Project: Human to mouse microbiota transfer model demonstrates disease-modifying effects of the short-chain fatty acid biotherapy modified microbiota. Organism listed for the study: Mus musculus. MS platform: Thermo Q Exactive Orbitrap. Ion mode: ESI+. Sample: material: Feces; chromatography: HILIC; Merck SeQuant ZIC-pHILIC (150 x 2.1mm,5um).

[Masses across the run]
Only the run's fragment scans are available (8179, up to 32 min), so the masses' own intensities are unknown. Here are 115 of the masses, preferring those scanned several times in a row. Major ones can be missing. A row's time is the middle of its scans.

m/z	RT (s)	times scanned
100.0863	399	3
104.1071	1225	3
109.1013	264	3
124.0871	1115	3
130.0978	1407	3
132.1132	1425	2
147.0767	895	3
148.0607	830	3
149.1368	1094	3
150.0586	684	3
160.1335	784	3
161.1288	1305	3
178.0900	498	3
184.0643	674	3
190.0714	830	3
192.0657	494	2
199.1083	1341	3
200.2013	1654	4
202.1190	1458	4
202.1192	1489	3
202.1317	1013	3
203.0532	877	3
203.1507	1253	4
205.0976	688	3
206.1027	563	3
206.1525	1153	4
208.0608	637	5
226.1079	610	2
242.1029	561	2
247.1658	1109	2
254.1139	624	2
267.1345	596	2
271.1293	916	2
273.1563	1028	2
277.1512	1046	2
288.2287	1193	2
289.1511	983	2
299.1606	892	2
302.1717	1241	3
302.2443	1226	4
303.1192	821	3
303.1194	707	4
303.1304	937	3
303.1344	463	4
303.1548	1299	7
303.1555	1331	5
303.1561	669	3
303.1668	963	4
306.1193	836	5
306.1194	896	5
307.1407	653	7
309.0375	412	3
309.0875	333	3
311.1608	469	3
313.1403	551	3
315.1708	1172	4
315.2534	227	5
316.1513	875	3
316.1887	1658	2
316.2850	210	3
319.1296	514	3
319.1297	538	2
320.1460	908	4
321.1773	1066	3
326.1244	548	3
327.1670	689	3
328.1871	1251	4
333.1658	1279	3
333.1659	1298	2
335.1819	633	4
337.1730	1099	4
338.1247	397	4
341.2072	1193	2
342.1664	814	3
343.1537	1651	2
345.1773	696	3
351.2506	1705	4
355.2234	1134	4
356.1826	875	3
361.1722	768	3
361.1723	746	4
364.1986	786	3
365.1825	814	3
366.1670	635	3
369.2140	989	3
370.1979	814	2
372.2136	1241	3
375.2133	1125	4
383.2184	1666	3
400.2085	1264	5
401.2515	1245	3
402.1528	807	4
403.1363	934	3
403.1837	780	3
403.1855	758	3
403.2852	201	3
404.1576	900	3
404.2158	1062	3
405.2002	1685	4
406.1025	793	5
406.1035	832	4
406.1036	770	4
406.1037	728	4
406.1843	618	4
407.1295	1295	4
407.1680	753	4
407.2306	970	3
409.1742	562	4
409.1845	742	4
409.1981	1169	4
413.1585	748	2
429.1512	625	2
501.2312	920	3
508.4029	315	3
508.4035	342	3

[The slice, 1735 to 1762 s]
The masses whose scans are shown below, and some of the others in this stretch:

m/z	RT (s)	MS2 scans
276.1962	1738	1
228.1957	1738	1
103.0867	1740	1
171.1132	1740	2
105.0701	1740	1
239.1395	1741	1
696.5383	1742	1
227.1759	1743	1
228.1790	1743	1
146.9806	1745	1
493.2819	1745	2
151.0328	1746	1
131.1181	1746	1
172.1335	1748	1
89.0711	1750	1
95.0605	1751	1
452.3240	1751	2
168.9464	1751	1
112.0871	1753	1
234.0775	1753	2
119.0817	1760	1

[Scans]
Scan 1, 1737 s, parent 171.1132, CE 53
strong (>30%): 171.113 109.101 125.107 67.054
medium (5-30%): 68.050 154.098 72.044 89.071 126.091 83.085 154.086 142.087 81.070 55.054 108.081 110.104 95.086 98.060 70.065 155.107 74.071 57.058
Ion formula C8H15N2O2+; adduct and structure open.
Assigned peaks: 55.054 = C4H7+; 67.054 = C5H7+; 68.050 = C4H6N+; 70.065 = C4H8N+; 72.044 = C3H6NO+ (loss of C5H9NO); 81.070 = C6H9+ (loss of C2H6N2O2); 83.085 = C6H11+ (loss of C2H4N2O2); 89.071 = C3H9N2O+ (loss of C5H6O); 95.086 = C7H11+ (loss of CH4N2O2); 98.060 = C5H8NO+ (loss of C3H7NO); 108.081 = C7H10N+ (loss of CH5NO2); 125.107 = C7H13N2+ (loss of CH2O2); 126.091 = C7H12NO+ (loss of CH3NO); 142.087 = C7H12NO2+ (loss of CH3N); 154.086 = C8H12NO2+ (loss of NH3); 171.113 = precursor

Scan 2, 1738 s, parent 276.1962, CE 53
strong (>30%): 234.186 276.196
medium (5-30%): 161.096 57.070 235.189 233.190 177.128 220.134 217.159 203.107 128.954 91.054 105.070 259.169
Likely formula C17H25NO2 ([M+H]+, ion C17H26NO2+).
Assigned peaks: 57.070 = C4H9+; 91.054 = C7H7+; 105.070 = C8H9+; 161.096 = C11H13O+; 177.128 = C12H17O+ (loss of C5H9NO); 203.107 = C13H15O2+ (loss of C4H11N); 217.159 = C15H21O+ (loss of C2H5NO); 220.134 = C13H18NO2+ (loss of C4H8); 233.190 = C16H25O+ (loss of HNCO); 234.186 = C15H24NO+ (loss of C2H2O); 259.169 = C17H23O2+ (loss of NH3); 276.196 = precursor

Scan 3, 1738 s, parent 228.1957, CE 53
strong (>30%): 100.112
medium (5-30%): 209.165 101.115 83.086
Ion formula probably C13H26NO2+. The call may need more than this one scan. The spectrum may be mixed.
Assigned peaks: 83.086 = C6H11+; 100.112 = C6H14N+
Ranked candidates for C13H25NO2 [M+H]+: 13-aminotridec-8-enoic acid, NCCCCC=CCCCCCCC(=O)O 0.35; none of these 0.65

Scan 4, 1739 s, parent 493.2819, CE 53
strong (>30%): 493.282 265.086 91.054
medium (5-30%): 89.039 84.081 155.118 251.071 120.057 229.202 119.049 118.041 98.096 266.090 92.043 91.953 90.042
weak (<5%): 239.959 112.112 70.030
Candidate ion formulas, none certain: C28H37N4O4+ 0.35. Small ions: 155.118 C8H15N2O+, 98.096 C6H12N+, 91.054 C7H7+, 89.039 C7H5+, 84.081 C5H10N+.

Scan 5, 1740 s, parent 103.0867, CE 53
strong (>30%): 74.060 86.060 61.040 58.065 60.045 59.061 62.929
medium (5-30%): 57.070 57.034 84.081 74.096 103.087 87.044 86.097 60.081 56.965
Likely formula C4H10N2O ([M+H]+, ion C4H11N2O+).
Assigned peaks: 57.034 = C3H5O+ (loss of CH6N2); 58.065 = C3H8N+ (loss of CH3NO); 59.061 = C2H7N2+ (loss of C2H4O); 60.045 = C2H6NO+ (loss of C2H5N); 60.081 = C3H10N+ (loss of HNCO); 74.060 = C3H8NO+ (loss of CH3N); 86.060 = C4H8NO+ (loss of NH3); 103.087 = precursor

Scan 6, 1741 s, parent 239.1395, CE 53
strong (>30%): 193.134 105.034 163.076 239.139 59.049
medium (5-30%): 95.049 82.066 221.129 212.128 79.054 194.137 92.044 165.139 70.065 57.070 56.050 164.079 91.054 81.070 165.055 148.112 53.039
Ion formula C12H19N2O3+; adduct and structure open.
Assigned peaks: 53.039 = C4H5+; 56.050 = C3H6N+; 57.070 = C4H9+; 59.049 = C3H7O+; 70.065 = C4H8N+; 79.054 = C6H7+; 81.070 = C6H9+; 82.066 = C5H8N+; 91.054 = C7H7+; 95.049 = C6H7O+; 105.034 = C7H5O+; 148.112 = C10H14N+ (loss of C2H5NO3); 163.076 = C10H11O2+ (loss of C2H8N2O); 165.055 = C9H9O3+ (loss of C3H10N2); 165.139 = C10H17N2+ (loss of C2H2O3); 193.134 = C11H17N2O+ (loss of CH2O2); 212.128 = C11H18NO3+ (loss of HCN); 221.129 = C12H17N2O2+ (loss of H2O); 239.139 = precursor

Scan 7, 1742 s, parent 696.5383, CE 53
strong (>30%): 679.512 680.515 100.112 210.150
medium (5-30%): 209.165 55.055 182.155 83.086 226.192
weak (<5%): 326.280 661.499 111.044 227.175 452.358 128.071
Tentatively O=C1CCCCC(=O)NCCCCCCNC(=O)CCCCC(=O)NCCCCCCNC(=O)CCCCC(=O)NCCCCCCN1 or a related isomer (C36H66N6O6, [M+NH4]+).
Assigned peaks: 55.055 = C4H7+; 83.086 = C6H11+; 100.112 = C6H14N+; 111.044 = C6H7O2+; 128.071 = C6H10NO2+; 182.155 = C11H20NO+; 209.165 = C12H21N2O+; 210.150 = C12H20NO2+; 226.192 = C12H24N3O+; 227.175 = C12H23N2O2+; 679.512 = C36H67N6O6+ (loss of NH3)
Ranked candidates for C36H66N6O6 [M+NH4]+: O=C1CCCCC(=O)NCCCCCCNC(=O)CCCCC(=O)NCCCCCCNC(=O)CCCCC(=O)NCCCCCCN1 0.41; none of these 0.59

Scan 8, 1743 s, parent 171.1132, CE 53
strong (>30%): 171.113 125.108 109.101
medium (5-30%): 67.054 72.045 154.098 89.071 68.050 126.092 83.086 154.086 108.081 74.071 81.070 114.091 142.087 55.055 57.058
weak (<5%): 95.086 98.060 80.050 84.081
Likely formula C8H14N2O2 ([M+H]+, ion C8H15N2O2+).
Assigned peaks: 55.055 = C4H7+; 67.054 = C5H7+; 68.050 = C4H6N+; 72.045 = C3H6NO+ (loss of C5H9NO); 80.050 = C5H6N+ (loss of C3H9NO2); 81.070 = C6H9+ (loss of C2H6N2O2); 83.086 = C6H11+ (loss of C2H4N2O2); 84.081 = C5H10N+ (loss of C3H5NO2); 89.071 = C3H9N2O+ (loss of C5H6O); 95.086 = C7H11+ (loss of CH4N2O2); 98.060 = C5H8NO+ (loss of C3H7NO); 108.081 = C7H10N+ (loss of CH5NO2); 114.091 = C6H12NO+ (loss of C2H3NO); 125.108 = C7H13N2+ (loss of CH2O2); 126.092 = C7H12NO+ (loss of CH3NO); 142.087 = C7H12NO2+ (loss of CH3N); 154.086 = C8H12NO2+ (loss of NH3); 171.113 = precursor

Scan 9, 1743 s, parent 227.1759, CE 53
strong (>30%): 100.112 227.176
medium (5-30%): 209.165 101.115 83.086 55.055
Ion formula C12H23N2O2+; adduct and structure open.
Assigned peaks: 55.055 = C4H7+; 83.086 = C6H11+; 100.112 = C6H14N+; 209.165 = C12H21N2O+ (loss of H2O); 227.176 = precursor

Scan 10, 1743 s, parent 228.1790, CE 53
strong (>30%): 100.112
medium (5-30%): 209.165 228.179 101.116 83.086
[M+H]+ of C12H22N2O2; best candidate, uncertain: 1,8-diazacyclotetradecane-2,7-dione, O=C1CCCCC(=O)NCCCCCCN1. The selected precursor is its M+1 isotope peak.

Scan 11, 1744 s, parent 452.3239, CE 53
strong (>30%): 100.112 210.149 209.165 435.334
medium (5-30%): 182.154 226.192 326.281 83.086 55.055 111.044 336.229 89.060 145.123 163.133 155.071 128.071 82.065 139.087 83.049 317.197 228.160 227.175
Candidate ion formulas, none certain: C23H42N5O4+ 0.36. Small ions: 163.133 C8H19O3+, 155.071 C8H11O3+, 145.123 C8H17O2+, 139.087 C7H11N2O+, 128.071 C6H10NO2+, 111.044 C6H7O2+, 100.112 C6H14N+, 89.060 C4H9O2+, 83.086 C6H11+, 83.049 C5H7O+, 82.065 C5H8N+, 55.055 C4H7+.

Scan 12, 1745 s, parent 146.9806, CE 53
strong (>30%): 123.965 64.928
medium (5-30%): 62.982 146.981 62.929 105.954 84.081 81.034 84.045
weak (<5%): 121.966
Likely inorganic or metal-containing ion.

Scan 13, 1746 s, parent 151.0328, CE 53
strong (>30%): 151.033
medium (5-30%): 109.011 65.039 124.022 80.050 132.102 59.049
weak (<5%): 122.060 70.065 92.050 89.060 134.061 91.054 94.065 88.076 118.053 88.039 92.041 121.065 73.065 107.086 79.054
[M+H]+ of C7H6N2S; best candidate, uncertain: 2-Aminobenzothiazole, Nc1nc2ccccc2s1.
Assigned peaks: 65.039 = C5H5+ (loss of C2H2N2S); 79.054 = C6H7+ (loss of CN2S); 80.050 = C5H6N+ (loss of C2HNS); 91.054 = C7H7+ (loss of N2S); 92.050 = C6H6N+ (loss of CHNS); 109.011 = C6H5S+ (loss of CH2N2); 118.053 = C7H6N2+•; 124.022 = C6H6NS+ (loss of HCN); 151.033 = precursor
Ranked candidates for C7H6N2S [M+H]+: 2-Aminobenzothiazole, Nc1nc2ccccc2s1 0.69; none of these 0.31

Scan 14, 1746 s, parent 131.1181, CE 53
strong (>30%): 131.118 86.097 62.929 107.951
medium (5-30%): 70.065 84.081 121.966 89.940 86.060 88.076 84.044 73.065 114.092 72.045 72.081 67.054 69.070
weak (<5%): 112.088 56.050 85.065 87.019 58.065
Ion formula C6H15N2O+; adduct and structure open.
Assigned peaks: 56.050 = C3H6N+ (loss of C3H9NO); 58.065 = C3H8N+ (loss of C3H7NO); 67.054 = C5H7+; 69.070 = C5H9+ (loss of CH6N2O); 70.065 = C4H8N+ (loss of C2H7NO); 72.045 = C3H6NO+ (loss of C3H9N); 72.081 = C4H10N+ (loss of C2H5NO); 73.065 = C4H9O+ (loss of C2H6N2); 84.081 = C5H10N+ (loss of CH5NO); 85.065 = C5H9O+ (loss of CH6N2); 86.060 = C4H8NO+ (loss of C2H7N); 86.097 = C5H12N+ (loss of CH3NO); 88.076 = C4H10NO+ (loss of C2H5N); 114.092 = C6H12NO+ (loss of NH3); 131.118 = precursor

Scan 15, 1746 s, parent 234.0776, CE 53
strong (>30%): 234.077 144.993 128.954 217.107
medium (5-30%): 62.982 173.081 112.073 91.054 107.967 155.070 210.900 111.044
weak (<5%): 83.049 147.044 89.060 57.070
Ion formula probably C7H17NNaO4S+.

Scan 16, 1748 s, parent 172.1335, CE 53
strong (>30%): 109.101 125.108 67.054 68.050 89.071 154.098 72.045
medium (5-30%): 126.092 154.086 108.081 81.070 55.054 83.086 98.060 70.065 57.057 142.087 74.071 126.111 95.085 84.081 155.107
Ion formula C9H18NO2+; adduct and structure open.
Assigned peaks: 55.054 = C4H7+; 67.054 = C5H7+; 68.050 = C4H6N+; 70.065 = C4H8N+; 72.045 = C3H6NO+; 81.070 = C6H9+ (loss of C3H9NO2); 83.086 = C6H11+ (loss of C3H7NO2); 84.081 = C5H10N+ (loss of C4H8O2); 95.085 = C7H11+ (loss of C2H7NO2); 98.060 = C5H8NO+ (loss of C4H10O); 108.081 = C7H10N+; 109.101 = C8H13+ (loss of CH5NO2); 126.092 = C7H12NO+ (loss of C2H6O); 142.087 = C7H12NO2+ (loss of C2H6); 155.107 = C9H15O2+ (loss of NH3)

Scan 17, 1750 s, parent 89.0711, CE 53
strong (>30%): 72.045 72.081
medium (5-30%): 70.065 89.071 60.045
Likely formula C3H8N2O ([M+H]+, ion C3H9N2O+).
Assigned peaks: 60.045 = C2H6NO+ (loss of CH3N); 72.045 = C3H6NO+ (loss of NH3); 89.071 = precursor
Ranked candidates for C3H8N2O [M+H]+: beta-alaninamide, NCCC(N)=O 0.20; none of these 0.80

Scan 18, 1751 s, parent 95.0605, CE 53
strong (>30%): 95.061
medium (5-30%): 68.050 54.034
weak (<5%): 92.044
Likely formula C5H6N2 ([M+H]+, ion C5H7N2+).
Assigned peaks: 54.034 = C3H4N+ (loss of C2H3N); 68.050 = C4H6N+ (loss of HCN); 95.061 = precursor
Ranked candidates for C5H6N2 [M+H]+: 2-methylpyrazine, Cc1cnccn1 0.41; 1-Vinylimidazole, C=Cn1ccnc1 0.08; 1-methyl-2H-azete-3-carbonitrile, CN1C=C(C#N)C1 0.05; none of these 0.46

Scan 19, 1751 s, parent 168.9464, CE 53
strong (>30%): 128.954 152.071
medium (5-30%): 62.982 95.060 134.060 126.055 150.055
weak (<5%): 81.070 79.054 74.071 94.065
No confident match or formula. The spectrum may be mixed.

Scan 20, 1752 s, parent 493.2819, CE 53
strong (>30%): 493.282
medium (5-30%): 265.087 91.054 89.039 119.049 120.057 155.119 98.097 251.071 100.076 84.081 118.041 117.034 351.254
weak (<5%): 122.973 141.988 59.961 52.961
Likely formula C28H36N4O4 ([M+H]+, ion C28H37N4O4+).
Assigned peaks: 84.081 = C5H10N+; 89.039 = C7H5+; 91.054 = C7H7+; 98.097 = C6H12N+; 100.076 = C5H10NO+; 117.034 = C8H5O+; 118.041 = C6H4N3+; 119.049 = C8H7O+; 120.057 = C8H8O+•; 141.988 = C3N3O4+; 155.119 = C8H15N2O+; 251.071 = C16H11O3+; 265.087 = C17H13O3+; 493.282 = precursor
Ranked candidates for C28H36N4O4 [M+H]+: O=C1C2c3cc(ccc3OC2c2ccc(O)cc2)C2CC(O)=NCCCN1CCCCNCCCN2 0.10; O=C1CC2NCCCNCCCCN(CCCN1)C(=O)C=Cc1ccc(O)c(c1)Oc1ccc2cc1 0.04; none of these 0.86

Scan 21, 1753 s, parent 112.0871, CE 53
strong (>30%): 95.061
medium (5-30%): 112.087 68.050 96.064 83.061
[M+H]+ of C5H9N3; best candidate, uncertain: Histamine, NCCc1c[nH]cn1.
Assigned peaks: 68.050 = C4H6N+ (loss of CH4N2); 83.061 = C4H7N2+ (loss of CH3N); 95.061 = C5H7N2+ (loss of NH3); 112.087 = precursor
Ranked candidates for C5H9N3 [M+H]+: Histamine, NCCc1c[nH]cn1 0.60; none of these 0.40

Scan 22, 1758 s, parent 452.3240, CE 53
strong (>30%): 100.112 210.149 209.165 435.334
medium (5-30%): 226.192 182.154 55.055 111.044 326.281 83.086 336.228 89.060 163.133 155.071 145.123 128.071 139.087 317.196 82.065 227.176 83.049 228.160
Candidate ion formulas, none certain: C23H42N5O4+ 0.39. Small ions: 163.133 C8H19O3+, 155.071 C8H11O3+, 145.123 C8H17O2+, 139.087 C7H11N2O+, 128.071 C6H10NO2+, 111.044 C6H7O2+, 100.112 C6H14N+, 89.060 C4H9O2+, 83.086 C6H11+, 83.049 C5H7O+, 82.065 C5H8N+, 55.055 C4H7+.

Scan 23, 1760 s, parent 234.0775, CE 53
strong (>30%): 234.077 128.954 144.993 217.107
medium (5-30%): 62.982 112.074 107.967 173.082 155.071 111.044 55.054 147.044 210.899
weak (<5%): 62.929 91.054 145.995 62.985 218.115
Ion formula probably C7H17NNaO4S+.

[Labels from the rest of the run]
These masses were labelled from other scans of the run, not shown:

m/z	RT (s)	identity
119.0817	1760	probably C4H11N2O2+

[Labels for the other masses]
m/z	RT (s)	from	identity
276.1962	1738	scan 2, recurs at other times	probably C17H25NO2 [M+H]+ (perhaps background, or a peak's tail)
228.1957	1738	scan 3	tentatively C13H26NO2+ (the spectrum may be mixed)
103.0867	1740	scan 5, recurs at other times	probably C4H10N2O [M+H]+ (perhaps background, or a peak's tail)
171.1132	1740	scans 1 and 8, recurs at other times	probably C8H14N2O2 [M+H]+ (perhaps background, or a peak's tail)
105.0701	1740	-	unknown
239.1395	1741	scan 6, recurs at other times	C12H19N2O3+ (perhaps background, or a peak's tail)
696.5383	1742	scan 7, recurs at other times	tentatively O=C1CCCCC(=O)NCCCCCCNC(=O)CCCCC(=O)NCCCCCCNC(=O)CCCCC(=O)NCCCCCCN1 or an isomer, C36H66N6O6 [M+NH4]+, usually a lab contaminant (perhaps background, or a peak's tail)
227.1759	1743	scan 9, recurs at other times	C12H23N2O2+ (perhaps background, or a peak's tail)
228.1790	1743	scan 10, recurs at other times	perhaps an isotope peak of C12H23N2O2+ (perhaps background, or a peak's tail)
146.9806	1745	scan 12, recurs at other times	probably an inorganic or metal-containing ion (perhaps background, or a peak's tail)
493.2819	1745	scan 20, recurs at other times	probably C28H36N4O4 [M+H]+ (perhaps background, or a peak's tail)
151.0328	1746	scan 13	tentatively 2-Aminobenzothiazole, C7H6N2S [M+H]+
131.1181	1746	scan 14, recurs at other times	C6H15N2O+ (perhaps background, or a peak's tail)
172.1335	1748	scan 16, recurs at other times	C9H18NO2+ (perhaps background, or a peak's tail)
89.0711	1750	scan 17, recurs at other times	probably C3H8N2O [M+H]+ (perhaps background, or a peak's tail)
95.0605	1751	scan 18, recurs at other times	probably C5H6N2 [M+H]+ (perhaps background, or a peak's tail)
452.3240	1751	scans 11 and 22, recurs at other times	unknown (perhaps background, or a peak's tail)
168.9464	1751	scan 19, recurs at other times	unknown (perhaps background, or a peak's tail)
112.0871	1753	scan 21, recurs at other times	tentatively Histamine, C5H9N3 [M+H]+ (perhaps background, or a peak's tail)
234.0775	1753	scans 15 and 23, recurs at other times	tentatively C7H17NNaO4S+ (perhaps background, or a peak's tail)